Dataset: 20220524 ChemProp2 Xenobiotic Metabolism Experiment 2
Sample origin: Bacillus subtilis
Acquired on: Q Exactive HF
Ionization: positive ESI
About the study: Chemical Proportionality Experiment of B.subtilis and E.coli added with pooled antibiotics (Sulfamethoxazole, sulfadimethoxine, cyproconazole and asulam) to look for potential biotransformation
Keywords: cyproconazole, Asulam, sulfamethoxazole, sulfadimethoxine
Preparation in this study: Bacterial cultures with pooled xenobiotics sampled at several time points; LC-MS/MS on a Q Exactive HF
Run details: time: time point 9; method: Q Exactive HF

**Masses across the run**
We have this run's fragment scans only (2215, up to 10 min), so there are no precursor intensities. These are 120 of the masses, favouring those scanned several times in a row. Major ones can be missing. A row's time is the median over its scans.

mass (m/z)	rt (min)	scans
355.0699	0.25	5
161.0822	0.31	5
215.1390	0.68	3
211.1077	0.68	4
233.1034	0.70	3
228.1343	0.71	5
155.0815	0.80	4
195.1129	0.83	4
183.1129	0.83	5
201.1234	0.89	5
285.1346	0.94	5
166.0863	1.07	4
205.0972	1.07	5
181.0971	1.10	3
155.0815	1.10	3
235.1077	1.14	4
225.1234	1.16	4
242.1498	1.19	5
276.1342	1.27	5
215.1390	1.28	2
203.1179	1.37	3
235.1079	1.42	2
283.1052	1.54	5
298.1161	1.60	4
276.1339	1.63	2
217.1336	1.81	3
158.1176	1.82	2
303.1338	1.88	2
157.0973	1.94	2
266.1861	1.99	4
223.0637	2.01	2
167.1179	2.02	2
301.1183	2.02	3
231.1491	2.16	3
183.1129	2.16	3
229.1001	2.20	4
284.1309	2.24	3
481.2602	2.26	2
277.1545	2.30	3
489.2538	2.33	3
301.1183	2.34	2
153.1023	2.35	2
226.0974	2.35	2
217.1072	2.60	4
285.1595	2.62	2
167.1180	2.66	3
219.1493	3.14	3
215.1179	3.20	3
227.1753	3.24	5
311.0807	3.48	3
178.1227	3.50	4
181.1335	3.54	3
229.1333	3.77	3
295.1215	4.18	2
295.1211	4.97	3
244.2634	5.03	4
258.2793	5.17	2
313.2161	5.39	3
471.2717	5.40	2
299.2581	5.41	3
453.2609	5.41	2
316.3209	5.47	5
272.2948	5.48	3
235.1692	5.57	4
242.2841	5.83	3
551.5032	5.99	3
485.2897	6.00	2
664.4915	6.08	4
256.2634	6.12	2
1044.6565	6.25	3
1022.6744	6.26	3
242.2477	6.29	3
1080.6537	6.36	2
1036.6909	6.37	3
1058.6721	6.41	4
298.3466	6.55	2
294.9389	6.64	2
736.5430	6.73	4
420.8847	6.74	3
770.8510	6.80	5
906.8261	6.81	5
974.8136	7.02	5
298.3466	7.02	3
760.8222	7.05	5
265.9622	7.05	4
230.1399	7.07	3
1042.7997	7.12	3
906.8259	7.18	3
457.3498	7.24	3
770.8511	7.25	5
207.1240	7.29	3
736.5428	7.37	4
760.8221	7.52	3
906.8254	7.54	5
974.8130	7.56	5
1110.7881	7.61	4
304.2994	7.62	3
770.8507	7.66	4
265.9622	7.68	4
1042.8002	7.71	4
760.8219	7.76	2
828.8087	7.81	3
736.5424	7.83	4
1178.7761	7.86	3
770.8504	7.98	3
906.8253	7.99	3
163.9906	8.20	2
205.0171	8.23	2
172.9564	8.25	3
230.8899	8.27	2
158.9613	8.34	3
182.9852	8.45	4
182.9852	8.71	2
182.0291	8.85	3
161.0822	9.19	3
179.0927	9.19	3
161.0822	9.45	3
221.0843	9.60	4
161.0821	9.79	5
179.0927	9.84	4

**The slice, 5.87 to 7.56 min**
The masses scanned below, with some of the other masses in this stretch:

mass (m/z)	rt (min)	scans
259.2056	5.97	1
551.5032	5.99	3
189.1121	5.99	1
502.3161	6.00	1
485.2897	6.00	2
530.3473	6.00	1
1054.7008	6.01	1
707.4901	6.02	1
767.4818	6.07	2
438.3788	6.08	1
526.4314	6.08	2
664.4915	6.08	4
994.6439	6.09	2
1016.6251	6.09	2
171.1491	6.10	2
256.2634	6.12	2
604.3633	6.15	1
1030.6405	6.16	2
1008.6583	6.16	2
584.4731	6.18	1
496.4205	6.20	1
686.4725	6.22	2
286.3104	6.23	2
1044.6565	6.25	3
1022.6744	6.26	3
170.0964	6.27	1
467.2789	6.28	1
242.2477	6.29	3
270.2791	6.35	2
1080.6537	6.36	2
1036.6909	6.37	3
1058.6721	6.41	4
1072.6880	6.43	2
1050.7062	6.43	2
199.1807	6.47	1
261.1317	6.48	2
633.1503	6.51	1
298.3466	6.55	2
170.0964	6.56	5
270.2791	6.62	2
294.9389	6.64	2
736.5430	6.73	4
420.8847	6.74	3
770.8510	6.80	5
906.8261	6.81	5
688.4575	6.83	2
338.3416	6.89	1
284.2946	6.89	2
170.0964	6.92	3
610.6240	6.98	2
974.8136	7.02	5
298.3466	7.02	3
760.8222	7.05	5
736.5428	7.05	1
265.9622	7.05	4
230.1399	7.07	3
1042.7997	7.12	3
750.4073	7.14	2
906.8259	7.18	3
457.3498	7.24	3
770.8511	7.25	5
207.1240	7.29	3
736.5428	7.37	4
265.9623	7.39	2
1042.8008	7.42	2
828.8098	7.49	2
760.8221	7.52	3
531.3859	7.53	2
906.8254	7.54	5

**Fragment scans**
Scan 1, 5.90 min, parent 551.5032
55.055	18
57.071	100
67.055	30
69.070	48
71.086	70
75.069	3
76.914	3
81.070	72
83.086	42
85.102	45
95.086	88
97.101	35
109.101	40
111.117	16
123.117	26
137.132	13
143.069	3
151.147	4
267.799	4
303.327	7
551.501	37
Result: Fragments: 95.086 C7H11+, 81.070 C6H9+, 57.071 C4H9+. Tentative composition C35H67O4+.

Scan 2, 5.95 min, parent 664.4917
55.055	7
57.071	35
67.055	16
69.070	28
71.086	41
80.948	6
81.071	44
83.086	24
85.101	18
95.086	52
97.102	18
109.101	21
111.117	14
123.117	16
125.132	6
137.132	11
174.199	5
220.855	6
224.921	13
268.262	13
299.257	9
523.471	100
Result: phosphatidylethanolamine; PE 30:0; C35H70NO8P; [M+H]+.

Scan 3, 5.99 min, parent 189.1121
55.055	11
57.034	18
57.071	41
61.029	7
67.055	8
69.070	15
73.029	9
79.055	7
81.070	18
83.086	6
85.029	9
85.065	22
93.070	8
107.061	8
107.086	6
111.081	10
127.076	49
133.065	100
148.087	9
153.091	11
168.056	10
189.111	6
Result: Assigned ions: 127.076 C7H11O2+, 85.065 C5H9O+, 81.070 C6H9+, 57.071 C4H9+. Composition C9H17O4+; not identified further. May be an in-source fragment.

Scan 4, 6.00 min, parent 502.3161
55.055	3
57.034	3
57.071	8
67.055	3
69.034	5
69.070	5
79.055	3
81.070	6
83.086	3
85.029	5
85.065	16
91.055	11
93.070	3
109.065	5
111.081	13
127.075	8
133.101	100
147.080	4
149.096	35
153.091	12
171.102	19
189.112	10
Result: [M+NH4]+ of C29H40O6, probably CCCc1ccc(C2OC(C(O)CO)C3OC(c4ccc(CCC)cc4)OC(CCC)C3O2)cc1. Likely class: Benzene and substituted derivatives.
Candidates for C29H40O6 [M+NH4]+, with the chance of each:
  CCCc1ccc(C2OC(C(O)CO)C3OC(c4ccc(CCC)cc4)OC(CCC)C3O2)cc1, p=81%
  something else, p=19%

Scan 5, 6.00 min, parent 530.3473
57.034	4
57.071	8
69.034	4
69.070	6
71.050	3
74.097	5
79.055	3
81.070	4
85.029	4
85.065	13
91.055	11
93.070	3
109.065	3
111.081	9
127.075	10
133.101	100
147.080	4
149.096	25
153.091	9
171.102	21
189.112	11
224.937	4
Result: Peaks explained: 171.102 C9H15O3+, 149.096 C10H13O+, 133.101 C10H13+. Likely formula C31H44O6 ([M+NH4]+, ion C31H48NO6+). Likely class: Benzene and substituted derivatives.

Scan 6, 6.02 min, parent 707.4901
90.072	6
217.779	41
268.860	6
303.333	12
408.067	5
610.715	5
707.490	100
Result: Tentative composition C35H72NaO12+. Another ion of the same compound would help confirm this.

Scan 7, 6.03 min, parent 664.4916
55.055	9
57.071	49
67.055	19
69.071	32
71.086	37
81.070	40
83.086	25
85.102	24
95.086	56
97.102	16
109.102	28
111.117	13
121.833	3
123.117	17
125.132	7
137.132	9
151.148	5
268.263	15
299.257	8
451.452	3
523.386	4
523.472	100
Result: Fragments are those of a phosphatidylethanolamine. Mass fits PE 30:0, C35H70NO8P, as [M+H]+. Only the total of carbons and double bonds is known.

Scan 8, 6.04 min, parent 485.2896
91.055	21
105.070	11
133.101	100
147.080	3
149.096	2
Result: Appears at about the same time as scan 4, and together they fit one molecule, C29H40O6, as [M+NH4]+ there and [M+H]+ here. Assigned product ions: 133.101 C10H13+, 91.055 C7H7+. [M+H]+ of C29H40O6, probably CCCc1ccc(C2OC(C(O)CO)C3OC(c4ccc(CCC)cc4)OC(CCC)C3O2)cc1. Likely class: Benzene and substituted derivatives.
Candidates for C29H40O6 [M+H]+, with the chance of each:
  CCCc1ccc(C2OC(C(O)CO)C3OC(c4ccc(CCC)cc4)OC(CCC)C3O2)cc1, p=87%
  something else, p=13%

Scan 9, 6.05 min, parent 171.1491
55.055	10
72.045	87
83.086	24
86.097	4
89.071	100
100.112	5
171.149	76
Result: Likely formula C9H18N2O ([M+H]+, ion C9H19N2O+).
Candidates for C9H18N2O [M+H]+, with the chance of each:
  3-Cyclohexyl-1,1-dimethylurea, CN(C)C(=O)NC1CCCCC1, p=28%
  something else, p=72%

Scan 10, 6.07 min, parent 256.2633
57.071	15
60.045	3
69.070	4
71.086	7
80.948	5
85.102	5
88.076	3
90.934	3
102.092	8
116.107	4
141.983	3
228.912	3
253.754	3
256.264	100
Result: Peaks explained: 102.092 C5H12NO+, 57.071 C4H9+. Likely formula C16H33NO ([M+H]+, ion C16H34NO+).
Candidates, with the chance of each:
  Palmitamide, CCCCCCCCCCCCCCCC(N)=O as [M+H]+, p=15%
  Lauryldiethanolamine, CCCCCCCCCCCCN(CCO)CCO as [M+H-H2O]+, p=4%
  something else, p=81%

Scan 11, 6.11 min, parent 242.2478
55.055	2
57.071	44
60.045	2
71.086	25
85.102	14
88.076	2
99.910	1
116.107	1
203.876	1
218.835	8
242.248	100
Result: Composition C15H32NO+; not identified further.

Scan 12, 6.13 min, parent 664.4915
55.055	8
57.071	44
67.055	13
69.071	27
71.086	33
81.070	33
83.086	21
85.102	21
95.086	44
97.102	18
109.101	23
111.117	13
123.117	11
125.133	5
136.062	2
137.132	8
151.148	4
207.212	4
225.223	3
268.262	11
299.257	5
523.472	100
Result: Fragments are those of a phosphatidylethanolamine. Mass fits PE 30:0, C35H70NO8P, as [M+H]+.

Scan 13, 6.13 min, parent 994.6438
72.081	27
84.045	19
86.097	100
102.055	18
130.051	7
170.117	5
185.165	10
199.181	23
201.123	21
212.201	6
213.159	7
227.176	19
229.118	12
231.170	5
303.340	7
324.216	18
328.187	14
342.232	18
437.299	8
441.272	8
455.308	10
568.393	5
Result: Fragments: 201.123 C9H17N2O3+, 199.181 C11H23N2O+, 86.097 C5H12N+, 72.081 C4H10N+. Level 3: related to the [M+H]+ ion of Surfactin A, CC(C)CCCCCCCC1CC(=O)NC(CCC(=O)O)C(=O)NC(CC(C)C)C(=O)NC(CC(C)C)C(=O)NC(C(C)C)C(=O)NC(CC(=O)O)C(=O)NC(CC(C)C)C(=O)NC(CC(C)C)C(=O)O1, with -CH2 (-14.0157 Da). That gives C50H87N7O13 ([M+H]+). Reads as one CH2 fewer (demethylated form or lower homolog). The link is tentative.

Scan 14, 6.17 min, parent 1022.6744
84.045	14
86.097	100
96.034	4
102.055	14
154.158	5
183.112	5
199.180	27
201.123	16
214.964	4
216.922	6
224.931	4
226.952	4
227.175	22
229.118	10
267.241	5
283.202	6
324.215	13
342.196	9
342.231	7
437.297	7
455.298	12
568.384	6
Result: Fragments: 227.175 C12H23N2O2+, 201.123 C9H17N2O3+, 199.180 C11H23N2O+, 86.097 C5H12N+. Likely formula C52H91N7O13 ([M+H]+, ion C52H92N7O13+). Likely class: Peptidomimetics.

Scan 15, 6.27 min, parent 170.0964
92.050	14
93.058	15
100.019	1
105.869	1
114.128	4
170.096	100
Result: Composition C12H12N+; not identified further. Likely class: Benzene and substituted derivatives.

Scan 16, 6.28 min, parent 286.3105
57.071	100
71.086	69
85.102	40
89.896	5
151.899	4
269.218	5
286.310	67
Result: Composition C18H40NO+; not identified further.

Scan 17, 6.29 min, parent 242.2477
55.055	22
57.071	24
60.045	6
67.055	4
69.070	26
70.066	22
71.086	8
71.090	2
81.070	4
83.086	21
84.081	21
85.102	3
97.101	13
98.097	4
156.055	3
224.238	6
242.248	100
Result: Assigned ions: 84.081 C5H10N+, 83.086 C6H11+, 70.066 C4H8N+, 69.070 C5H9+, 57.071 C4H9+, 55.055 C4H7+. Likely formula C15H31NO ([M+H]+, ion C15H32NO+).

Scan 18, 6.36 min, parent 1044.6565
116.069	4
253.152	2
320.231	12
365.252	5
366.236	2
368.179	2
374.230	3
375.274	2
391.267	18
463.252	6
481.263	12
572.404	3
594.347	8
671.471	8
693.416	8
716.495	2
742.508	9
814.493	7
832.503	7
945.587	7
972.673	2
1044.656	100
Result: Elutes with scan 14, and the two masses fit one molecule, C52H91N7O13, as [M+H]+ there and [M+Na]+ here. The ion is then C52H91N7NaO13+.

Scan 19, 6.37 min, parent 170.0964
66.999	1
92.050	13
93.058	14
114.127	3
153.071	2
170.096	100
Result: Composition C12H12N+; not identified further. Likely class: Benzene and substituted derivatives.

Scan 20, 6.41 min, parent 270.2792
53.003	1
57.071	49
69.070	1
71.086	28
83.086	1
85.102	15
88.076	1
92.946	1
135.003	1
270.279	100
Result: Composition C17H36NO+; not identified further.

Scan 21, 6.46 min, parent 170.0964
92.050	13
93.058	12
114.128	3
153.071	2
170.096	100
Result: Fragment formulas: 153.071 C12H9+, 92.050 C6H6N+. Composition C12H12N+; not identified further. Likely class: Benzene and substituted derivatives.

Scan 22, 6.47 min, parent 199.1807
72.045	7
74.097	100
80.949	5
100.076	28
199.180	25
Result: Assigned ions: 100.076 C5H10NO+, 74.097 C4H12N+, 72.045 C3H6NO+. Composition C11H23N2O+; not identified further. Likely class: Organic carbonic acids and derivatives. May be an in-source fragment.

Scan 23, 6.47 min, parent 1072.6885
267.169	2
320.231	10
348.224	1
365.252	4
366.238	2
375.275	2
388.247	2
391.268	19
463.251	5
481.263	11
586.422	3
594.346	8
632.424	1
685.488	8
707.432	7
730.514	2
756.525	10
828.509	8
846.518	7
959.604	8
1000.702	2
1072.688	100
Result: [M+Na]+ of C54H95N7O13: Surfactin D, CC(C)CCCCCCCCCCC1CC(=O)NC(CCC(=O)O)C(=O)NC(CC(C)C)C(=O)NC(CC(C)C)C(=O)NC(C(C)C)C(=O)NC(CC(=O)O)C(=O)NC(CC(C)C)C(=O)NC(CC(C)C)C(=O)O1, or an isomer much like it. Likely class: Peptidomimetics.
Candidates for C54H95N7O13 [M+Na]+, with the chance of each:
  Surfactin D, CC(C)CCCCCCCCCCC1CC(=O)NC(CCC(=O)O)C(=O)NC(CC(C)C)C(=O)NC(CC(C)C)C(=O)NC(C(C)C)C(=O)NC(CC(=O)O)C(=O)NC(CC(C)C)C(=O)NC(CC(C)C)C(=O)O1, p=35%
  CCC(C)CCCCCCCCC1CC(=O)NC(CCC(=O)OC)C(=O)NC(CC(C)C)C(=O)NC(CC(C)C)C(=O)NC(C(C)C)C(=O)NC(CC(=O)O)C(=O)NC(CC(C)C)C(=O)NC(CC(C)C)C(=O)O1, p=9%
  CCCC1NC(=O)C(CCC(=O)O)NC(=O)CC(CCCCCCCCCCCC(C)C)OC(=O)C(C(C)C)NC(=O)C(CC(C)C)NC(=O)C(CC(=O)O)NC(=O)C(CC(C)C)NC(=O)C(CC(C)C)NC1=O, p=7%
  CCC(C)C1NC(=O)C(CC(C)C)NC(=O)C(CC(=O)O)NC(=O)C(C(C)C)NC(=O)C(CC(C)C)NC(=O)C(CC(C)C)NC(=O)C(CCC(=O)O)NC(=O)CC(CCCCCCCCCCC(C)C)OC1=O (in silico), p=4%
  CCC(C)CCCCCCCCC1CC(=O)NC(CCC(=O)OC)C(=O)NC(CC(C)C)C(=O)NC(CC(C)C)C(=O)NC(C(C)C)C(=O)NC(CC(=O)O)C(=O)NC(CC(C)C)C(=O)NC(C(C)CC)C(=O)O1, p=4%
  something else, p=41%

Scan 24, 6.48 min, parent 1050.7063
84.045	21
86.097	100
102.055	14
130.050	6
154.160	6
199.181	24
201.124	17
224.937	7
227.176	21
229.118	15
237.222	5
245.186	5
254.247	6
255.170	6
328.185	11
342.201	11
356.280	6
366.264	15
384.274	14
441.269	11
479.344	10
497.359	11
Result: Appears at about the same time as scan 23, and the two masses fit one molecule, C54H95N7O13, as [M+Na]+ there and [M+H]+ here. That would make the ion C54H96N7O13+.
Candidates for C54H95N7O13 [M+H]+, with the chance of each:
  Surfactin D, CC(C)CCCCCCCCCCC1CC(=O)NC(CCC(=O)O)C(=O)NC(CC(C)C)C(=O)NC(CC(C)C)C(=O)NC(C(C)C)C(=O)NC(CC(=O)O)C(=O)NC(CC(C)C)C(=O)NC(CC(C)C)C(=O)O1, p=15%
  CCCCCCCCCCCCCC1CC(=O)NC(CCC(=O)O)C(=O)NC(CC(C)C)C(=O)NC(CC(C)C)C(=O)NC(C(C)C)C(=O)NC(CC(=O)O)C(=O)NC(CC(C)C)C(=O)NC(CC(C)C)C(=O)O1 (in silico), p=14%
  CCC(C)C1NC(=O)C(CC(C)C)NC(=O)C(CC(=O)O)NC(=O)C(C(C)C)NC(=O)C(CC(C)C)NC(=O)C(CC(C)C)NC(=O)C(CCC(=O)O)NC(=O)CC(CCCCCCCCCCC(C)C)OC1=O (in silico), p=4%
  something else, p=67%

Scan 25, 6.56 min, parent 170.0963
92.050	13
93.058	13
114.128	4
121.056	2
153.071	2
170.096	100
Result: Composition C12H12N+; not identified further. Likely class: Benzene and substituted derivatives.

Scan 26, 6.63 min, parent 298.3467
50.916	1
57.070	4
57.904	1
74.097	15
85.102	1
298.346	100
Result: Composition C20H44N+; not identified further. Likely class: Organonitrogen compounds.

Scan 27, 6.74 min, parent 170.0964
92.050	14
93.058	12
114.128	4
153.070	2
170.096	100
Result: Composition C12H12N+; not identified further. Likely class: Benzene and substituted derivatives.

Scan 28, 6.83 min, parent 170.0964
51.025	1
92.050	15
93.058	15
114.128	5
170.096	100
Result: Composition C12H12N+; not identified further. Likely class: Benzene and substituted derivatives.

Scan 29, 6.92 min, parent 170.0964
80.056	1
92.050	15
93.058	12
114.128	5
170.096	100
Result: Composition C12H12N+; not identified further. Likely class: Benzene and substituted derivatives.

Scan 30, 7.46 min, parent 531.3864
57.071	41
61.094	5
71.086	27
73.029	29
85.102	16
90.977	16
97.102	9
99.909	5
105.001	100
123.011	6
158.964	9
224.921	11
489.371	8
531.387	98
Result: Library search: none. No formula scored well. Small ions: 97.102 C7H13+, 85.102 C6H13+, 73.029 C3H5O2+.

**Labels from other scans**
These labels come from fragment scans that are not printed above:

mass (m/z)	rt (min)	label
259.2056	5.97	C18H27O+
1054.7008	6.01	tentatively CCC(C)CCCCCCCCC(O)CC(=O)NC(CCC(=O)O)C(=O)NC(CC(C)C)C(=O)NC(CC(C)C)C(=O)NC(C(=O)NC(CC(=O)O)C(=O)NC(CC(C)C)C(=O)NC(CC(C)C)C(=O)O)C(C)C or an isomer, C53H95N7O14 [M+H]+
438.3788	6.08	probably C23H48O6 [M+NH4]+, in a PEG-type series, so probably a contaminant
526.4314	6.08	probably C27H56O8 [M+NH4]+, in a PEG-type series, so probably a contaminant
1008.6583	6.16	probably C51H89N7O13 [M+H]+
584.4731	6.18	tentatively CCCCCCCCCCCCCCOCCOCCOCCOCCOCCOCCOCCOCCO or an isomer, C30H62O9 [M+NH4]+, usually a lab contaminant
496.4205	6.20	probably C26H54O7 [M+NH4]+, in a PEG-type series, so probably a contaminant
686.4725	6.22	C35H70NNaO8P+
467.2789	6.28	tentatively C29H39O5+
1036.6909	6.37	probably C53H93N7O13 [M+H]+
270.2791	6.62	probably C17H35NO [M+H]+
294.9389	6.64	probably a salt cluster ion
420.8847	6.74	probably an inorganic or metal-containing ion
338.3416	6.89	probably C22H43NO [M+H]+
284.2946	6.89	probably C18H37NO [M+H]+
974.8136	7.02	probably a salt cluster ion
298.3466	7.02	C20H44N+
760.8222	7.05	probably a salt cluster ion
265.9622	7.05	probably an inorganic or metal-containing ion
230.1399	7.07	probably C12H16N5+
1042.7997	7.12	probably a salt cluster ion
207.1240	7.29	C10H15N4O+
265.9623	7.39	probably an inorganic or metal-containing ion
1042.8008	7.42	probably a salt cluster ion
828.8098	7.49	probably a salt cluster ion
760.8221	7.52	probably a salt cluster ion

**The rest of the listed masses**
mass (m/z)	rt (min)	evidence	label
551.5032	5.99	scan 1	tentatively C35H67O4+
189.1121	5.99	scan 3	C9H17O4+
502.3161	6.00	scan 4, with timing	probably [M+NH4]+ of the molecule that gives 485.2897 (C29H40O6)
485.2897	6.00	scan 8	likely CCCc1ccc(C2OC(C(O)CO)C3OC(c4ccc(CCC)cc4)OC(CCC)C3O2)cc1, C29H40O6 [M+H]+
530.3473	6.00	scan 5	probably C31H44O6 [M+NH4]+
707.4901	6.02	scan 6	tentatively C35H72NaO12+
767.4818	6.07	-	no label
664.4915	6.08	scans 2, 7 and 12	PE 30:0, C35H70NO8P [M+H]+
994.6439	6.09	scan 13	probably C50H87N7O13 [M+H]+
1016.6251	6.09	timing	probably [M+Na]+ of the molecule that gives 994.6439 (C50H87N7O13)
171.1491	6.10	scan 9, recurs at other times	probably C9H18N2O [M+H]+ (perhaps background, or a peak's tail)
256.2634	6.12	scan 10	probably C16H33NO [M+H]+
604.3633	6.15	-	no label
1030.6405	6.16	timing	probably [M+Na]+ of the molecule that gives 1008.6583 (C51H89N7O13)
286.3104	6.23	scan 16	C18H40NO+
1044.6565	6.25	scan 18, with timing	probably [M+Na]+ of the molecule that gives 1022.6744 (C52H91N7O13)
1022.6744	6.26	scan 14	probably C52H91N7O13 [M+H]+
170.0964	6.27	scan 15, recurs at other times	C12H12N+ (perhaps background, or a peak's tail)
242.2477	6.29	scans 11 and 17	probably C15H31NO [M+H]+
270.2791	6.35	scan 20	C17H36NO+
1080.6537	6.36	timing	probably [M+2Na-H]+ of the molecule that gives 1036.6909 (C53H93N7O13)
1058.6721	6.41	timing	probably [M+Na]+ of the molecule that gives 1036.6909 (C53H93N7O13)
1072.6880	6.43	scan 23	Surfactin D or an isomer, C54H95N7O13 [M+Na]+
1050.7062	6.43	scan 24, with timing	probably [M+H]+ of the molecule that gives 1072.6880 (Surfactin D or an isomer)
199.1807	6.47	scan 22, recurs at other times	C11H23N2O+ (perhaps background, or a peak's tail)
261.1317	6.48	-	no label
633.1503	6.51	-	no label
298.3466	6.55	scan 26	C20H44N+
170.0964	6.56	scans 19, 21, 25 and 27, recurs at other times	C12H12N+ (perhaps background, or a peak's tail)
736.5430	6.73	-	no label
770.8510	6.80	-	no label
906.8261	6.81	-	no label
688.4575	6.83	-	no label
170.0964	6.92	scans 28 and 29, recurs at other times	C12H12N+ (perhaps background, or a peak's tail)
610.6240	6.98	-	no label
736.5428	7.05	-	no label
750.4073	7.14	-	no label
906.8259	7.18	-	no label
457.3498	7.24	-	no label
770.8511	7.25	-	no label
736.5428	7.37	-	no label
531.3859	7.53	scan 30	no label
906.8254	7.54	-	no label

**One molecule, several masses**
- At 6.00 min, 2 masses probably come from one molecule, likely CCCc1ccc(C2OC(C(O)CO)C3OC(c4ccc(CCC)cc4)OC(CCC)C3O2)cc1 (C29H40O6): 485.2897 [M+H]+ and 502.3161 [M+NH4]+.
- At 6.09 min, 2 masses probably come from one molecule, C50H87N7O13: 994.6439 [M+H]+ and 1016.6251 [M+Na]+.
- At 6.16 min, 2 masses probably come from one molecule, C51H89N7O13: 1008.6583 [M+H]+ and 1030.6405 [M+Na]+.
- At 6.26 min, 2 masses probably come from one molecule, C52H91N7O13: 1022.6744 [M+H]+ and 1044.6565 [M+Na]+.
- At 6.37 min, 3 masses probably come from one molecule, C53H93N7O13: 1036.6909 [M+H]+, 1058.6721 [M+Na]+ and 1080.6537 [M+2Na-H]+.
- At 6.43 min, 2 masses probably come from one molecule, Surfactin D or an isomer (C54H95N7O13): 1072.6880 [M+Na]+ and 1050.7062 [M+H]+.